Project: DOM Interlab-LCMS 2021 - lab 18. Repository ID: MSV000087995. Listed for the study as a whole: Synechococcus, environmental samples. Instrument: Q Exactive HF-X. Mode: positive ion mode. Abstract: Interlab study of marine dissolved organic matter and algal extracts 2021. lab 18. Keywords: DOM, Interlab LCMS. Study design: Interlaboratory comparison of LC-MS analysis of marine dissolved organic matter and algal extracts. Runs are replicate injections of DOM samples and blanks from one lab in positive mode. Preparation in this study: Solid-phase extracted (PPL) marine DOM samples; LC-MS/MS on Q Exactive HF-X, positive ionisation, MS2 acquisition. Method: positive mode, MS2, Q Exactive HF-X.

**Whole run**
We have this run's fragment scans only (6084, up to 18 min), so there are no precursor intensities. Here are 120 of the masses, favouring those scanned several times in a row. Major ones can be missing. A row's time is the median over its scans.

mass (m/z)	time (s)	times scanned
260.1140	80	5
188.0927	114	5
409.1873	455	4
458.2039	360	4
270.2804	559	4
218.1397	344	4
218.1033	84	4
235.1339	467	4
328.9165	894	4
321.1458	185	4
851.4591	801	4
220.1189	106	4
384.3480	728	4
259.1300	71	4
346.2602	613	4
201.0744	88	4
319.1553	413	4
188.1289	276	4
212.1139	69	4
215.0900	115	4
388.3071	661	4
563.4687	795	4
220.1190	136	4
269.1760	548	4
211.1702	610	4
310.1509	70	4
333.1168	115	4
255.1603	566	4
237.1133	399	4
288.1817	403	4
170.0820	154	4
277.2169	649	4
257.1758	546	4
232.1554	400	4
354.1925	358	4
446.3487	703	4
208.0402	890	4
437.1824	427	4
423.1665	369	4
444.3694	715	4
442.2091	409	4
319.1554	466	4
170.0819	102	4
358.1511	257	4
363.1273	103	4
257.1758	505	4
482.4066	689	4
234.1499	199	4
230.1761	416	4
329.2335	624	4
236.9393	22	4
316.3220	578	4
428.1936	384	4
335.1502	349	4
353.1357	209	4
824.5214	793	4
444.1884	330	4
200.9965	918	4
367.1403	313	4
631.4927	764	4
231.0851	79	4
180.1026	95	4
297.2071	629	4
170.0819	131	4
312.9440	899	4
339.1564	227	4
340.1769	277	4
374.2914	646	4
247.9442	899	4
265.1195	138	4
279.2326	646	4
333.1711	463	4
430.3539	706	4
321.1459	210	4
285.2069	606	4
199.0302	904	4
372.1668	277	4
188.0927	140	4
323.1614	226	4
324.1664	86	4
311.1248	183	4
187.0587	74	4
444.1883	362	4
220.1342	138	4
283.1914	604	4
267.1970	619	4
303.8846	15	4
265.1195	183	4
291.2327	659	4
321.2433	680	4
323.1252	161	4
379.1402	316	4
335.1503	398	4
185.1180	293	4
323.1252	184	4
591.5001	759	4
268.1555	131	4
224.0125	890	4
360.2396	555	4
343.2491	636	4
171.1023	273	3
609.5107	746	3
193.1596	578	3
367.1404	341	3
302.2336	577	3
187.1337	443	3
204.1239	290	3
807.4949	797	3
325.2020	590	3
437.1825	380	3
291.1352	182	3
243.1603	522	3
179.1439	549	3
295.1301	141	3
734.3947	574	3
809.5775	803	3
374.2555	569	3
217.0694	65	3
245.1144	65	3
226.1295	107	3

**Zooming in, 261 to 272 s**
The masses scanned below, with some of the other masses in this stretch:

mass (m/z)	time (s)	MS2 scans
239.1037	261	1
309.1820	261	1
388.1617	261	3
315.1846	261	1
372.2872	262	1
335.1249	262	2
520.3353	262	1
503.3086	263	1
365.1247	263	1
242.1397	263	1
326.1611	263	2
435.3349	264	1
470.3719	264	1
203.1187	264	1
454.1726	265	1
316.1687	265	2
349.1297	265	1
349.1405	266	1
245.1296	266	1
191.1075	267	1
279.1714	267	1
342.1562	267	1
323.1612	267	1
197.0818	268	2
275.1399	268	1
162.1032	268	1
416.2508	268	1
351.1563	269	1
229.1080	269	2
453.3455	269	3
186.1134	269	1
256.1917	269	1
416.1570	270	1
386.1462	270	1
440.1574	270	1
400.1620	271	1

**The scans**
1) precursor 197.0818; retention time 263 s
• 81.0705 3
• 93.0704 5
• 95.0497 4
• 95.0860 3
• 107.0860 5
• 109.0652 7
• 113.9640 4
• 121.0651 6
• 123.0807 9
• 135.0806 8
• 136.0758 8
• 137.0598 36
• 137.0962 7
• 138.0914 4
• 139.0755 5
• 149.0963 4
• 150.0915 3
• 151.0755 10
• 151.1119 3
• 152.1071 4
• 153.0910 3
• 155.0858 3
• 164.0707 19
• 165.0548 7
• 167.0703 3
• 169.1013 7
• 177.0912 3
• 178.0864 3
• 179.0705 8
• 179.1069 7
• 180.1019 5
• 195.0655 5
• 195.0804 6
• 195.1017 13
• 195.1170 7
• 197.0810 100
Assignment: Composition C10H13O4+; not identified further.
Peak assignments:
81.0705: C6H9+
93.0704: C7H9+
95.0497: C6H7O+
95.0860: C7H11+
107.0860: C8H11+ loss of C2H2O4
109.0652: C7H9O+ loss of C3H4O3
121.0651: C8H9O+ loss of C2H4O3
123.0807: C8H11O+ loss of C2H2O3
135.0806: C9H11O+ loss of CH2O3
137.0598: C8H9O2+ loss of C2H4O2
139.0755: C8H11O2+ loss of C2H2O2
151.0755: C9H11O2+ loss of CH2O2
153.0910: C9H13O2+ loss of CO2
165.0548: C9H9O3+ loss of CH4O
167.0703: C9H11O3+ loss of CH2O
179.0705: C10H11O3+ loss of H2O
197.0810: C10H13O4+ (precursor)

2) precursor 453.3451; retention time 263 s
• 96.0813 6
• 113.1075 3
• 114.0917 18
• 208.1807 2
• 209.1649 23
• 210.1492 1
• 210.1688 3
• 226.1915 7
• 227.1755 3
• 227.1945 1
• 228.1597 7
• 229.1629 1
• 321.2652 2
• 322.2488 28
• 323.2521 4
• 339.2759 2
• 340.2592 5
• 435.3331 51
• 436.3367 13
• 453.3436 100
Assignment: Composition C24H45N4O4+; not identified further. Class: Lactams.
Peak assignments:
96.0813: C6H10N+
113.1075: C6H13N2+
114.0917: C6H12NO+
209.1649: C12H21N2O+
226.1915: C12H24N3O+
227.1755: C12H23N2O2+
228.1597: C12H22NO3+
322.2488: C18H32N3O2+
339.2759: C18H35N4O2+
340.2592: C18H34N3O3+
435.3331: C24H43N4O3+ loss of H2O
453.3436: C24H45N4O4+ (precursor)

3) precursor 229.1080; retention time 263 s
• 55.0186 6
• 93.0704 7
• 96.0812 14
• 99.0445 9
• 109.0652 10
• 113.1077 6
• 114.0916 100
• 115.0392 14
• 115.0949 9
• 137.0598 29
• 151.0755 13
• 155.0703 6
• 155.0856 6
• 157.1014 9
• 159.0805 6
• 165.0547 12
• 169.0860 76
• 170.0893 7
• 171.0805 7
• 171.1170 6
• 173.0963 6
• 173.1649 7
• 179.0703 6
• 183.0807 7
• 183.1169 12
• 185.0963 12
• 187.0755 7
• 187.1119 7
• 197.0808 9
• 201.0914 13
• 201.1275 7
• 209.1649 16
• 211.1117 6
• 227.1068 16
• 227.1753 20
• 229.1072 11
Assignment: Ion C11H17O5+, likely [M+H]+ of C11H16O5; structure open.

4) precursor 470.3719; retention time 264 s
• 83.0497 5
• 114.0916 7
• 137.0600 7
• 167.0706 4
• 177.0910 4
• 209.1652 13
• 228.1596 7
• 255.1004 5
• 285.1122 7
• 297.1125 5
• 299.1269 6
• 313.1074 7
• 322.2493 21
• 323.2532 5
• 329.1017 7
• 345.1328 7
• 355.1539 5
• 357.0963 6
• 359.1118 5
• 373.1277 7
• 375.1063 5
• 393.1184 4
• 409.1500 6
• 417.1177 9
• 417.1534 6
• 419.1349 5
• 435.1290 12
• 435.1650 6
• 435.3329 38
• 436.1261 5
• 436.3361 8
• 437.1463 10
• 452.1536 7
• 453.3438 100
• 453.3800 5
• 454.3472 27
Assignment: Ion formula probably C24H48N5O4+.
Peak assignments:
83.0497: C5H7O+
114.0916: C6H12NO+
137.0600: C8H9O2+
167.0706: C9H11O3+
177.0910: C11H13O2+
209.1652: C12H21N2O+
228.1596: C12H22NO3+
322.2493: C18H32N3O2+
435.3329: C24H43N4O3+ loss of H2O + NH3
453.3438: C24H45N4O4+ loss of NH3

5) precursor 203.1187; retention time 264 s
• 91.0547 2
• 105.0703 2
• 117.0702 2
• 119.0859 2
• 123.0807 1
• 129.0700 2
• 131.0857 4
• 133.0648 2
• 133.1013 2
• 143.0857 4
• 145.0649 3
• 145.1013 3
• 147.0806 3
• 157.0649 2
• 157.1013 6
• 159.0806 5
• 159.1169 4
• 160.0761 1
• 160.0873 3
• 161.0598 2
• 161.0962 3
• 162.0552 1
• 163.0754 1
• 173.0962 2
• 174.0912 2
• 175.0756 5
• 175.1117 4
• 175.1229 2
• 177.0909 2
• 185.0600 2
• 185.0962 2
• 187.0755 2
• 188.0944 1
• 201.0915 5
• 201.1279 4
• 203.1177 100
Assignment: Composition C12H15N2O+; not identified further.
Peak assignments:
91.0547: C7H7+
105.0703: C8H9+ loss of C4H6N2O
117.0702: C9H9+ loss of C3H6N2O
119.0859: C9H11+ loss of C3H4N2O
123.0807: C8H11O+ loss of C4H4N2
129.0700: C10H9+ loss of C2H6N2O
131.0857: C10H11+ loss of C2H4N2O
133.0648: C9H9O+ loss of C3H6N2
133.1013: C10H13+ loss of C2H2N2O
143.0857: C11H11+ loss of CH4N2O
145.0649: C10H9O+ loss of C2H6N2
145.1013: C11H13+ loss of CH2N2O
147.0806: C10H11O+ loss of C2H4N2
157.0649: C11H9O+ loss of CH6N2
159.0806: C11H11O+ loss of CH4N2
160.0761: C10H10NO+ loss of C2H5N
161.0962: C11H13O+ loss of CH2N2
174.0912: C11H12NO+ loss of CH3N
175.1229: C11H15N2+ loss of CO
188.0944: C11H12N2O+•
203.1177: C12H15N2O+ (precursor)

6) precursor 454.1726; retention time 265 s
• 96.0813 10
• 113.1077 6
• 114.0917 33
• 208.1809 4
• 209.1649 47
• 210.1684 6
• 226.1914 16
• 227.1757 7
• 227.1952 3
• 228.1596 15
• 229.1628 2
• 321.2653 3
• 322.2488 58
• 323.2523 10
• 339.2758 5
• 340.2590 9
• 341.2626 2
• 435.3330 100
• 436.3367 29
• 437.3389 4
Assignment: Low-mass fragments fit 113.1077 C6H13N2+, 96.0813 C6H10N+. No confident formula. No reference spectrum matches.

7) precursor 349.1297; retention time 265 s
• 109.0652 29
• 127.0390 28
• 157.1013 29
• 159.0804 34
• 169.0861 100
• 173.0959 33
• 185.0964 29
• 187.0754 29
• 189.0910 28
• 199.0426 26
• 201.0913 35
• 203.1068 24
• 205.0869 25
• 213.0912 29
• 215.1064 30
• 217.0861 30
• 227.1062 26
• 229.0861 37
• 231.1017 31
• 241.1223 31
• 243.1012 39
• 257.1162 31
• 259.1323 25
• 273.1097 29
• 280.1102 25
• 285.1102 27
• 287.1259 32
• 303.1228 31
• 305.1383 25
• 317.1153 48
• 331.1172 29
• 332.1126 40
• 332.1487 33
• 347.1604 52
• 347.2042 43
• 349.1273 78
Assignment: Ion C18H21O7+, likely [M+H]+ of C18H20O7; structure open.
Peak assignments:
109.0652: C7H9O+
127.0390: C6H7O3+
157.1013: C12H13+
159.0804: C11H11O+
169.0861: C9H13O3+
173.0959: C12H13O+
185.0964: C13H13O+
187.0754: C12H11O2+
189.0910: C12H13O2+
201.0913: C13H13O2+
203.1068: C13H15O2+
205.0869: C12H13O3+
213.0912: C14H13O2+
215.1064: C14H15O2+
217.0861: C13H13O3+
227.1062: C15H15O2+
229.0861: C14H13O3+
231.1017: C14H15O3+
241.1223: C16H17O2+
243.1012: C15H15O3+
303.1228: C17H19O5+ loss of CH2O2
305.1383: C17H21O5+ loss of CO2
331.1172: C18H19O6+ loss of H2O
349.1273: C18H21O7+ (precursor)

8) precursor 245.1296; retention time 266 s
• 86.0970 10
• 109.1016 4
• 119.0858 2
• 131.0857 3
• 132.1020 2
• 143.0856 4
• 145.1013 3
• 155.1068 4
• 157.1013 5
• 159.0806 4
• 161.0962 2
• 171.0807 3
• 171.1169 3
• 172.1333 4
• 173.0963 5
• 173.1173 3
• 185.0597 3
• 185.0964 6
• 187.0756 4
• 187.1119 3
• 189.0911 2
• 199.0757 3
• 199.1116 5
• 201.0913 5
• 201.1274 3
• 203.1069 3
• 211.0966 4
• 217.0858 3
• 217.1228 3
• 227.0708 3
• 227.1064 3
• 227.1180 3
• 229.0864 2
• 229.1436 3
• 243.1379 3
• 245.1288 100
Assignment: Ion formula probably C14H17N2O2+.
Peak assignments:
86.0970: C5H12N+
109.1016: C8H13+
119.0858: C9H11+
131.0857: C10H11+
143.0856: C11H11+
145.1013: C11H13+
157.1013: C12H13+ loss of C2H4N2O2
159.0806: C11H11O+ loss of C3H6N2O
161.0962: C11H13O+ loss of C3H4N2O
171.0807: C12H11O+ loss of C2H6N2O
171.1169: C13H15+ loss of CH2N2O2
173.0963: C12H13O+ loss of C2H4N2O
185.0597: C12H9O2+ loss of C2H8N2
185.0964: C13H13O+ loss of CH4N2O
187.0756: C12H11O2+ loss of C2H6N2
187.1119: C13H15O+ loss of CH2N2O
189.0911: C12H13O2+ loss of C2H4N2
199.0757: C13H11O2+ loss of CH6N2
201.0913: C13H13O2+ loss of CH4N2
203.1069: C13H15O2+ loss of CH2N2
227.1180: C14H15N2O+ loss of H2O
245.1288: C14H17N2O2+ (precursor)

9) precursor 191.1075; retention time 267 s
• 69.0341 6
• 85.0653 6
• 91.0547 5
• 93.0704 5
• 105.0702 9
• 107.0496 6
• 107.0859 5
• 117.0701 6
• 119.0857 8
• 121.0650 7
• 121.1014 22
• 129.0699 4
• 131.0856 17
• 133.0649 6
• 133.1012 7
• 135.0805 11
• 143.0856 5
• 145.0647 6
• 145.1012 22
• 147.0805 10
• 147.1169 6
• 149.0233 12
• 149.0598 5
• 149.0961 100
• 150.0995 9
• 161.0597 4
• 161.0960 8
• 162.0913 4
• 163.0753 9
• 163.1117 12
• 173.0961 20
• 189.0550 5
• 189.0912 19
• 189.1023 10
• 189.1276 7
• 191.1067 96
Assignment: Composition C12H15O2+; not identified further.
Peak assignments:
69.0341: C4H5O+
85.0653: C5H9O+
91.0547: C7H7+
93.0704: C7H9+ loss of C5H6O2
105.0702: C8H9+ loss of C4H6O2
107.0496: C7H7O+ loss of C5H8O
107.0859: C8H11+ loss of C4H4O2
117.0701: C9H9+ loss of C3H6O2
119.0857: C9H11+ loss of C3H4O2
121.0650: C8H9O+ loss of C4H6O
121.1014: C9H13+ loss of C3H2O2
131.0856: C10H11+ loss of C2H4O2
133.0649: C9H9O+ loss of C3H6O
133.1012: C10H13+ loss of C2H2O2
135.0805: C9H11O+ loss of C3H4O
143.0856: C11H11+ loss of CH4O2
145.0647: C10H9O+ loss of C2H6O
145.1012: C11H13+ loss of CH2O2
147.0805: C10H11O+ loss of C2H4O
147.1169: C11H15+ loss of CO2
149.0598: C9H9O2+ loss of C3H6
149.0961: C10H13O+ loss of C2H2O
161.0960: C11H13O+ loss of CH2O
163.0753: C10H11O2+ loss of C2H4
163.1117: C11H15O+ loss of CO
173.0961: C12H13O+ loss of H2O
191.1067: C12H15O2+ (precursor)

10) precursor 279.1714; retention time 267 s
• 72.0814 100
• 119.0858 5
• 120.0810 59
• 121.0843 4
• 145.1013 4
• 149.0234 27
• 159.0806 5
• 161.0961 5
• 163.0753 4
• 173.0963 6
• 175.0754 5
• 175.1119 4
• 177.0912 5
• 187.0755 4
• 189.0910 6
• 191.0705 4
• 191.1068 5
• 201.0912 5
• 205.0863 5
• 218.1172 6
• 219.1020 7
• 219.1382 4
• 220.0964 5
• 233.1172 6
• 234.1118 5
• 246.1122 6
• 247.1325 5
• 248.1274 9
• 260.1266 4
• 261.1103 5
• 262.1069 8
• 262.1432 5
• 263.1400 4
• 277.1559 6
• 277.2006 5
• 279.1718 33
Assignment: Ion C15H23N2O3+, likely [M+H]+ of C15H22N2O3; structure open.
Peak assignments:
72.0814: C4H10N+
119.0858: C9H11+
120.0810: C8H10N+
145.1013: C11H13+
149.0234: C8H5O3+
159.0806: C11H11O+
161.0961: C11H13O+
163.0753: C10H11O2+
173.0963: C12H13O+
175.0754: C11H11O2+
175.1119: C12H15O+
177.0912: C11H13O2+
187.0755: C12H11O2+
189.0910: C12H13O2+ loss of C3H10N2O
191.0705: C11H11O3+ loss of C4H12N2
191.1068: C12H15O2+ loss of C3H8N2O
201.0912: C13H13O2+
205.0863: C12H13O3+ loss of C3H10N2
218.1172: C13H16NO2+ loss of C2H7NO
219.1020: C13H15O3+ loss of C2H8N2
219.1382: C14H19O2+ loss of CH4N2O
220.0964: C12H14NO3+ loss of C3H9N
233.1172: C14H17O3+ loss of CH6N2
263.1400: C14H19N2O3+ loss of CH4
279.1718: C15H23N2O3+ (precursor)

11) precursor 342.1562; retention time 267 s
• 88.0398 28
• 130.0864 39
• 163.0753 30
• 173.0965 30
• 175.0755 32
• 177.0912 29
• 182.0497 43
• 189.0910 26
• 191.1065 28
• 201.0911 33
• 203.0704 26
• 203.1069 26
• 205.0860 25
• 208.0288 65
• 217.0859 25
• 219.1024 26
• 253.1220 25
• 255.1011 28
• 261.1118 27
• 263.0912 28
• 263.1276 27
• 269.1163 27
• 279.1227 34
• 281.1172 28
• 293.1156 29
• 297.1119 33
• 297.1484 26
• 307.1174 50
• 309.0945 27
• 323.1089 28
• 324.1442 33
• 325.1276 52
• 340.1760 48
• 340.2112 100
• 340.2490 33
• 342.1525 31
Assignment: Ion formula probably C16H24NO7+.
Peak assignments:
163.0753: C10H11O2+
173.0965: C12H13O+
175.0755: C11H11O2+
177.0912: C11H13O2+
189.0910: C12H13O2+
191.1065: C12H15O2+
201.0911: C13H13O2+
203.1069: C13H15O2+
205.0860: C12H13O3+
217.0859: C13H13O3+
219.1024: C13H15O3+
261.1118: C15H17O4+
263.0912: C14H15O5+
263.1276: C15H19O4+ loss of CH5NO3
279.1227: C15H19O5+ loss of CH5NO2
307.1174: C16H19O6+ loss of H2O + NH3
324.1442: C16H22NO6+ loss of H2O
325.1276: C16H21O7+ loss of NH3
342.1525: C16H24NO7+ (precursor)

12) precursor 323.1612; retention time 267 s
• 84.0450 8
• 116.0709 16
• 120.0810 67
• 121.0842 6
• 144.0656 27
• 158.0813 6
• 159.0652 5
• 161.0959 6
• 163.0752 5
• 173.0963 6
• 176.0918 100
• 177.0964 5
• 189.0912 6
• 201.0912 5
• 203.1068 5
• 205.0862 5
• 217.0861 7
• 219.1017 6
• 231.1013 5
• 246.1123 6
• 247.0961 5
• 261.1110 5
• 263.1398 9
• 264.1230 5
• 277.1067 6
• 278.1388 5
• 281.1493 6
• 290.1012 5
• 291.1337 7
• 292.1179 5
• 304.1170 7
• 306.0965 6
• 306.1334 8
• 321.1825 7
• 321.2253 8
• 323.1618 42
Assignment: [M+H]+ of C16H22N2O5; a weak lead is COC(=O)CCC(NC(=O)C(N)Cc1ccccc1)C(=O)OC or something close to it. Class: Carboxylic acids and derivatives.
Peak assignments:
84.0450: C4H6NO+
116.0709: C5H10NO2+
120.0810: C8H10N+
144.0656: C6H10NO3+
158.0813: C7H12NO3+
159.0652: C7H11O4+
161.0959: C11H13O+
163.0752: C10H11O2+
173.0963: C12H13O+
176.0918: C7H14NO4+
189.0912: C12H13O2+
201.0912: C13H13O2+
203.1068: C13H15O2+
205.0862: C12H13O3+
217.0861: C13H13O3+
219.1017: C13H15O3+
231.1013: C14H15O3+ loss of C2H8N2O2
246.1123: C14H16NO3+ loss of C2H7NO2
247.0961: C14H15O4+ loss of C2H8N2O
263.1398: C14H19N2O3+ loss of C2H4O2
264.1230: C14H18NO4+ loss of C2H5NO
277.1067: C15H17O5+ loss of CH6N2
278.1388: C15H20NO4+ loss of CH3NO
281.1493: C14H21N2O4+ loss of C2H2O
291.1337: C15H19N2O4+ loss of CH4O
292.1179: C15H18NO5+ loss of CH5N
306.1334: C16H20NO5+ loss of NH3
323.1618: C16H23N2O5+ (precursor)

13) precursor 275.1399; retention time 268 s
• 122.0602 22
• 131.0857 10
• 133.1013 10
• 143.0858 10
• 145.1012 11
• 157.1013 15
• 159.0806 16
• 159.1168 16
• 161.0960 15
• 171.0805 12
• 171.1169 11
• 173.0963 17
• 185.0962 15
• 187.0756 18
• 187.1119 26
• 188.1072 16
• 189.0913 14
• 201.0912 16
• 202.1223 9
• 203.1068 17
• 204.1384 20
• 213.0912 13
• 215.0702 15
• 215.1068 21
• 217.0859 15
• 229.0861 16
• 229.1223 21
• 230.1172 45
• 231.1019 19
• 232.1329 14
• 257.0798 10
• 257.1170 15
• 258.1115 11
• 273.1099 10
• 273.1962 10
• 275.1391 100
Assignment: Ion formula probably C15H19N2O3+.
Peak assignments:
122.0602: C7H8NO+
131.0857: C10H11+
133.1013: C10H13+
143.0858: C11H11+
145.1012: C11H13+
157.1013: C12H13+
159.0806: C11H11O+
159.1168: C12H15+
161.0960: C11H13O+
171.0805: C12H11O+
171.1169: C13H15+
173.0963: C12H13O+
185.0962: C13H13O+ loss of C2H6N2O2
187.0756: C12H11O2+ loss of C3H8N2O
187.1119: C13H15O+ loss of C2H4N2O2
188.1072: C12H14NO+ loss of C3H5NO2
189.0913: C12H13O2+ loss of C3H6N2O
201.0912: C13H13O2+ loss of C2H6N2O
202.1223: C13H16NO+ loss of C2H3NO2
203.1068: C13H15O2+ loss of C2H4N2O
204.1384: C13H18NO+ loss of C2HNO2
213.0912: C14H13O2+ loss of CH6N2O
215.0702: C13H11O3+ loss of C2H8N2
215.1068: C14H15O2+ loss of CH4N2O
217.0859: C13H13O3+ loss of C2H6N2
229.0861: C14H13O3+ loss of CH6N2
230.1172: C14H16NO2+ loss of CH3NO
231.1019: C14H15O3+ loss of CH4N2
232.1329: C14H18NO2+ loss of HNCO
275.1391: C15H19N2O3+ (precursor)

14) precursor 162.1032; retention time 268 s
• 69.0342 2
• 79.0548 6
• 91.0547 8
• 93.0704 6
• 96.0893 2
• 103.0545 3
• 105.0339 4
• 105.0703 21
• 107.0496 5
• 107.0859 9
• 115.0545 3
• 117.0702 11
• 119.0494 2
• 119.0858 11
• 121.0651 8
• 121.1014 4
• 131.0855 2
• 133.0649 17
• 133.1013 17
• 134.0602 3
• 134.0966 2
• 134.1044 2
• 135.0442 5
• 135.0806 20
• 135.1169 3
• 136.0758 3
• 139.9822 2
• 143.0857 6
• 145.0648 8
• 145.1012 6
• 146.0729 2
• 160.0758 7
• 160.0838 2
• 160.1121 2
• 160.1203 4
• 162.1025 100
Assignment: Ion formula probably C9H12N3+. The call may need more than this one scan.

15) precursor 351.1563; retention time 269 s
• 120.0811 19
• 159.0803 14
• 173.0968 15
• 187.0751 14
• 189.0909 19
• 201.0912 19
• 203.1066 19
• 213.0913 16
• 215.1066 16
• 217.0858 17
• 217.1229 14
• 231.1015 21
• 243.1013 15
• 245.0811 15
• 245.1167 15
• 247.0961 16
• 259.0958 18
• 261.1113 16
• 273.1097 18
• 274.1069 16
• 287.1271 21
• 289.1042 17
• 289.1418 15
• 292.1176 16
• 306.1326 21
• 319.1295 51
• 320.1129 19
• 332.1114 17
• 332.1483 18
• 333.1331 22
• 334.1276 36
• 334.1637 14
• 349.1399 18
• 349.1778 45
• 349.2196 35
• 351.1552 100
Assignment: Ion formula probably C17H23N2O6+.
Peak assignments:
120.0811: C8H10N+
159.0803: C11H11O+
173.0968: C12H13O+
187.0751: C12H11O2+
189.0909: C12H13O2+
201.0912: C13H13O2+
203.1066: C13H15O2+
213.0913: C14H13O2+
215.1066: C14H15O2+
217.0858: C13H13O3+
217.1229: C14H17O2+
231.1015: C14H15O3+
243.1013: C15H15O3+
245.0811: C14H13O4+
247.0961: C14H15O4+
273.1097: C11H17N2O6+ loss of C6H6
274.1069: C15H16NO4+ loss of C2H7NO2
292.1176: C15H18NO5+ loss of C2H5NO
319.1295: C16H19N2O5+ loss of CH4O
320.1129: C16H18NO6+ loss of CH5N
351.1552: C17H23N2O6+ (precursor)

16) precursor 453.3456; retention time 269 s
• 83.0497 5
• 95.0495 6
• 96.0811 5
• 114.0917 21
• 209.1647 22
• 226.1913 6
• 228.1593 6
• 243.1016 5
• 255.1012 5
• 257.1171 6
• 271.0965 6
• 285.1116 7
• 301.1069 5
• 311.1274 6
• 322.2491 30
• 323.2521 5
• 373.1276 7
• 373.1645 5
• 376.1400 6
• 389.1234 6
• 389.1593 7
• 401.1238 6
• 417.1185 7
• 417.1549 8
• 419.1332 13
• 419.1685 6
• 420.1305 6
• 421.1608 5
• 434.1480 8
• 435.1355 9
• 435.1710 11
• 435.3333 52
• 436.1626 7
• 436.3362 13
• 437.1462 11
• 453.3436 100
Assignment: Composition C24H45N4O4+; not identified further. A better scan would help confirm this.

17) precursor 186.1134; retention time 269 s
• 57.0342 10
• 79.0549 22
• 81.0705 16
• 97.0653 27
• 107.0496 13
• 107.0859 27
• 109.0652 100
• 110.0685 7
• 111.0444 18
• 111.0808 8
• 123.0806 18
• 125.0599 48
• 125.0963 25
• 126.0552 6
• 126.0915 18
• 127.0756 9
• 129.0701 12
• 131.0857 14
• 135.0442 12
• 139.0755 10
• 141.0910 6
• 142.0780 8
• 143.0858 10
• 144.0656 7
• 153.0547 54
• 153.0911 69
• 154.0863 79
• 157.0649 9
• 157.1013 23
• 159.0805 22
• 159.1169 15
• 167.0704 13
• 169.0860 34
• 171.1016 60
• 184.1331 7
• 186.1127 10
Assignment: Composition C9H16NO3+; not identified further.
Peak assignments:
57.0342: C3H5O+
79.0549: C6H7+
81.0705: C6H9+
97.0653: C6H9O+ loss of C3H7NO2
107.0496: C7H7O+
107.0859: C8H11+ loss of CH5NO3
109.0652: C7H9O+ loss of C2H7NO2
111.0444: C6H7O2+ loss of C3H9NO
111.0808: C7H11O+ loss of C2H5NO2
123.0806: C8H11O+ loss of CH5NO2
125.0599: C7H9O2+ loss of C2H7NO
125.0963: C8H13O+ loss of CH3NO2
127.0756: C7H11O2+ loss of C2H5NO
139.0755: C8H11O2+ loss of CH5NO
141.0910: C8H13O2+ loss of CH3NO
154.0863: C8H12NO2+ loss of CH4O
169.0860: C9H13O3+ loss of NH3
186.1127: C9H16NO3+ (precursor)

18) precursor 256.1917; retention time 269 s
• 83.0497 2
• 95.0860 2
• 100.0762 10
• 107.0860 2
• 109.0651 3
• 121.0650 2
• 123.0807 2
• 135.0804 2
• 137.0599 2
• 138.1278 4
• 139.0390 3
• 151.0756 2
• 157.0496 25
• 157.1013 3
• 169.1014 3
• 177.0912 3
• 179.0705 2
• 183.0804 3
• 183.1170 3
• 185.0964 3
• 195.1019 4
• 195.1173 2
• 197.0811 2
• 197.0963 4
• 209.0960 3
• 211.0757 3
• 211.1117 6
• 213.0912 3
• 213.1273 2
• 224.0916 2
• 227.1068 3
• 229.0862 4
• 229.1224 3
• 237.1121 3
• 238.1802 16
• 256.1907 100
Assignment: Ion formula probably C14H26NO3+. A better scan would help confirm this.

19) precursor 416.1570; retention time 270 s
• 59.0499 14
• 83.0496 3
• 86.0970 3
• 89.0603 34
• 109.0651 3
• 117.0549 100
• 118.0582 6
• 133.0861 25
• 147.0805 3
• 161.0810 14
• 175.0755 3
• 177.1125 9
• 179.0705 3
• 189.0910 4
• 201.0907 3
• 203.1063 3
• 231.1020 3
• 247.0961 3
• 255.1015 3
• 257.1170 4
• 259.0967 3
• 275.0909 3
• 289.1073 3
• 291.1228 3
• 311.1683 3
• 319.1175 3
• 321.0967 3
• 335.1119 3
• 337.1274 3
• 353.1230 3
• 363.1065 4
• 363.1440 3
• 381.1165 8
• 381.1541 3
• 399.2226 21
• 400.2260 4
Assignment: Ion C18H26NO10+, likely [M+NH4]+ of C18H22O10; structure open.
Peak assignments:
59.0499: C3H7O+
89.0603: C4H9O2+
117.0549: C5H9O3+
133.0861: C6H13O3+
161.0810: C7H13O4+
177.1125: C8H17O4+

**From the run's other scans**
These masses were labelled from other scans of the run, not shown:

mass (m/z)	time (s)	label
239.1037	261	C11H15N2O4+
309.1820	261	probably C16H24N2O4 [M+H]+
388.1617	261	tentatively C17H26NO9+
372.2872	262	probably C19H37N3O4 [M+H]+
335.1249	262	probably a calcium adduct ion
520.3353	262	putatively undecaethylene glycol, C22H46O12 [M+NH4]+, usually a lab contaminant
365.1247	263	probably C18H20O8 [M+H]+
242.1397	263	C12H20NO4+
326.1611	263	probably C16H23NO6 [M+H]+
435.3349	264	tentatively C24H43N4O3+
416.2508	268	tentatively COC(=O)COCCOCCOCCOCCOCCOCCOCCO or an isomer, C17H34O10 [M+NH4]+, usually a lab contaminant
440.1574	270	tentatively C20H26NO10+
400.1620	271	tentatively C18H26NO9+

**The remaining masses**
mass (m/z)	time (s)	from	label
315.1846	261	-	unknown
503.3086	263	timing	probably [M+H]+ of the molecule that gives 520.3353 (putatively undecaethylene glycol), usually a lab contaminant
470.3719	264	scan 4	tentatively C24H48N5O4+
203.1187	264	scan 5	C12H15N2O+
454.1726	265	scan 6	unknown
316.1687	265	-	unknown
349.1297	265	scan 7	probably C18H20O7 [M+H]+
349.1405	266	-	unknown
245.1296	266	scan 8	tentatively C14H17N2O2+
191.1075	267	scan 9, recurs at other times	C12H15O2+ (perhaps background, or a peak's tail)
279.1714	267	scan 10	probably C15H22N2O3 [M+H]+
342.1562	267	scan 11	tentatively C16H24NO7+
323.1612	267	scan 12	tentatively COC(=O)CCC(NC(=O)C(N)Cc1ccccc1)C(=O)OC or an isomer, C16H22N2O5 [M+H]+
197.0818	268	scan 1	C10H13O4+
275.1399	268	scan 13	tentatively C15H19N2O3+
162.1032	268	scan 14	tentatively C9H12N3+
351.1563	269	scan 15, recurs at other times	tentatively C17H23N2O6+ (perhaps background, or a peak's tail)
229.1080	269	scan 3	probably C11H16O5 [M+H]+
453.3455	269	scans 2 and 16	C24H45N4O4+
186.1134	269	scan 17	C9H16NO3+
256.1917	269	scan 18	tentatively C14H26NO3+
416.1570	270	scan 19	probably C18H22O10 [M+NH4]+
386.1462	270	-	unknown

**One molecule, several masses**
- At 262 s, 2 masses probably come from one molecule, putatively undecaethylene glycol (C22H46O12), usually a lab contaminant: 520.3353 [M+NH4]+ and 503.3086 [M+H]+.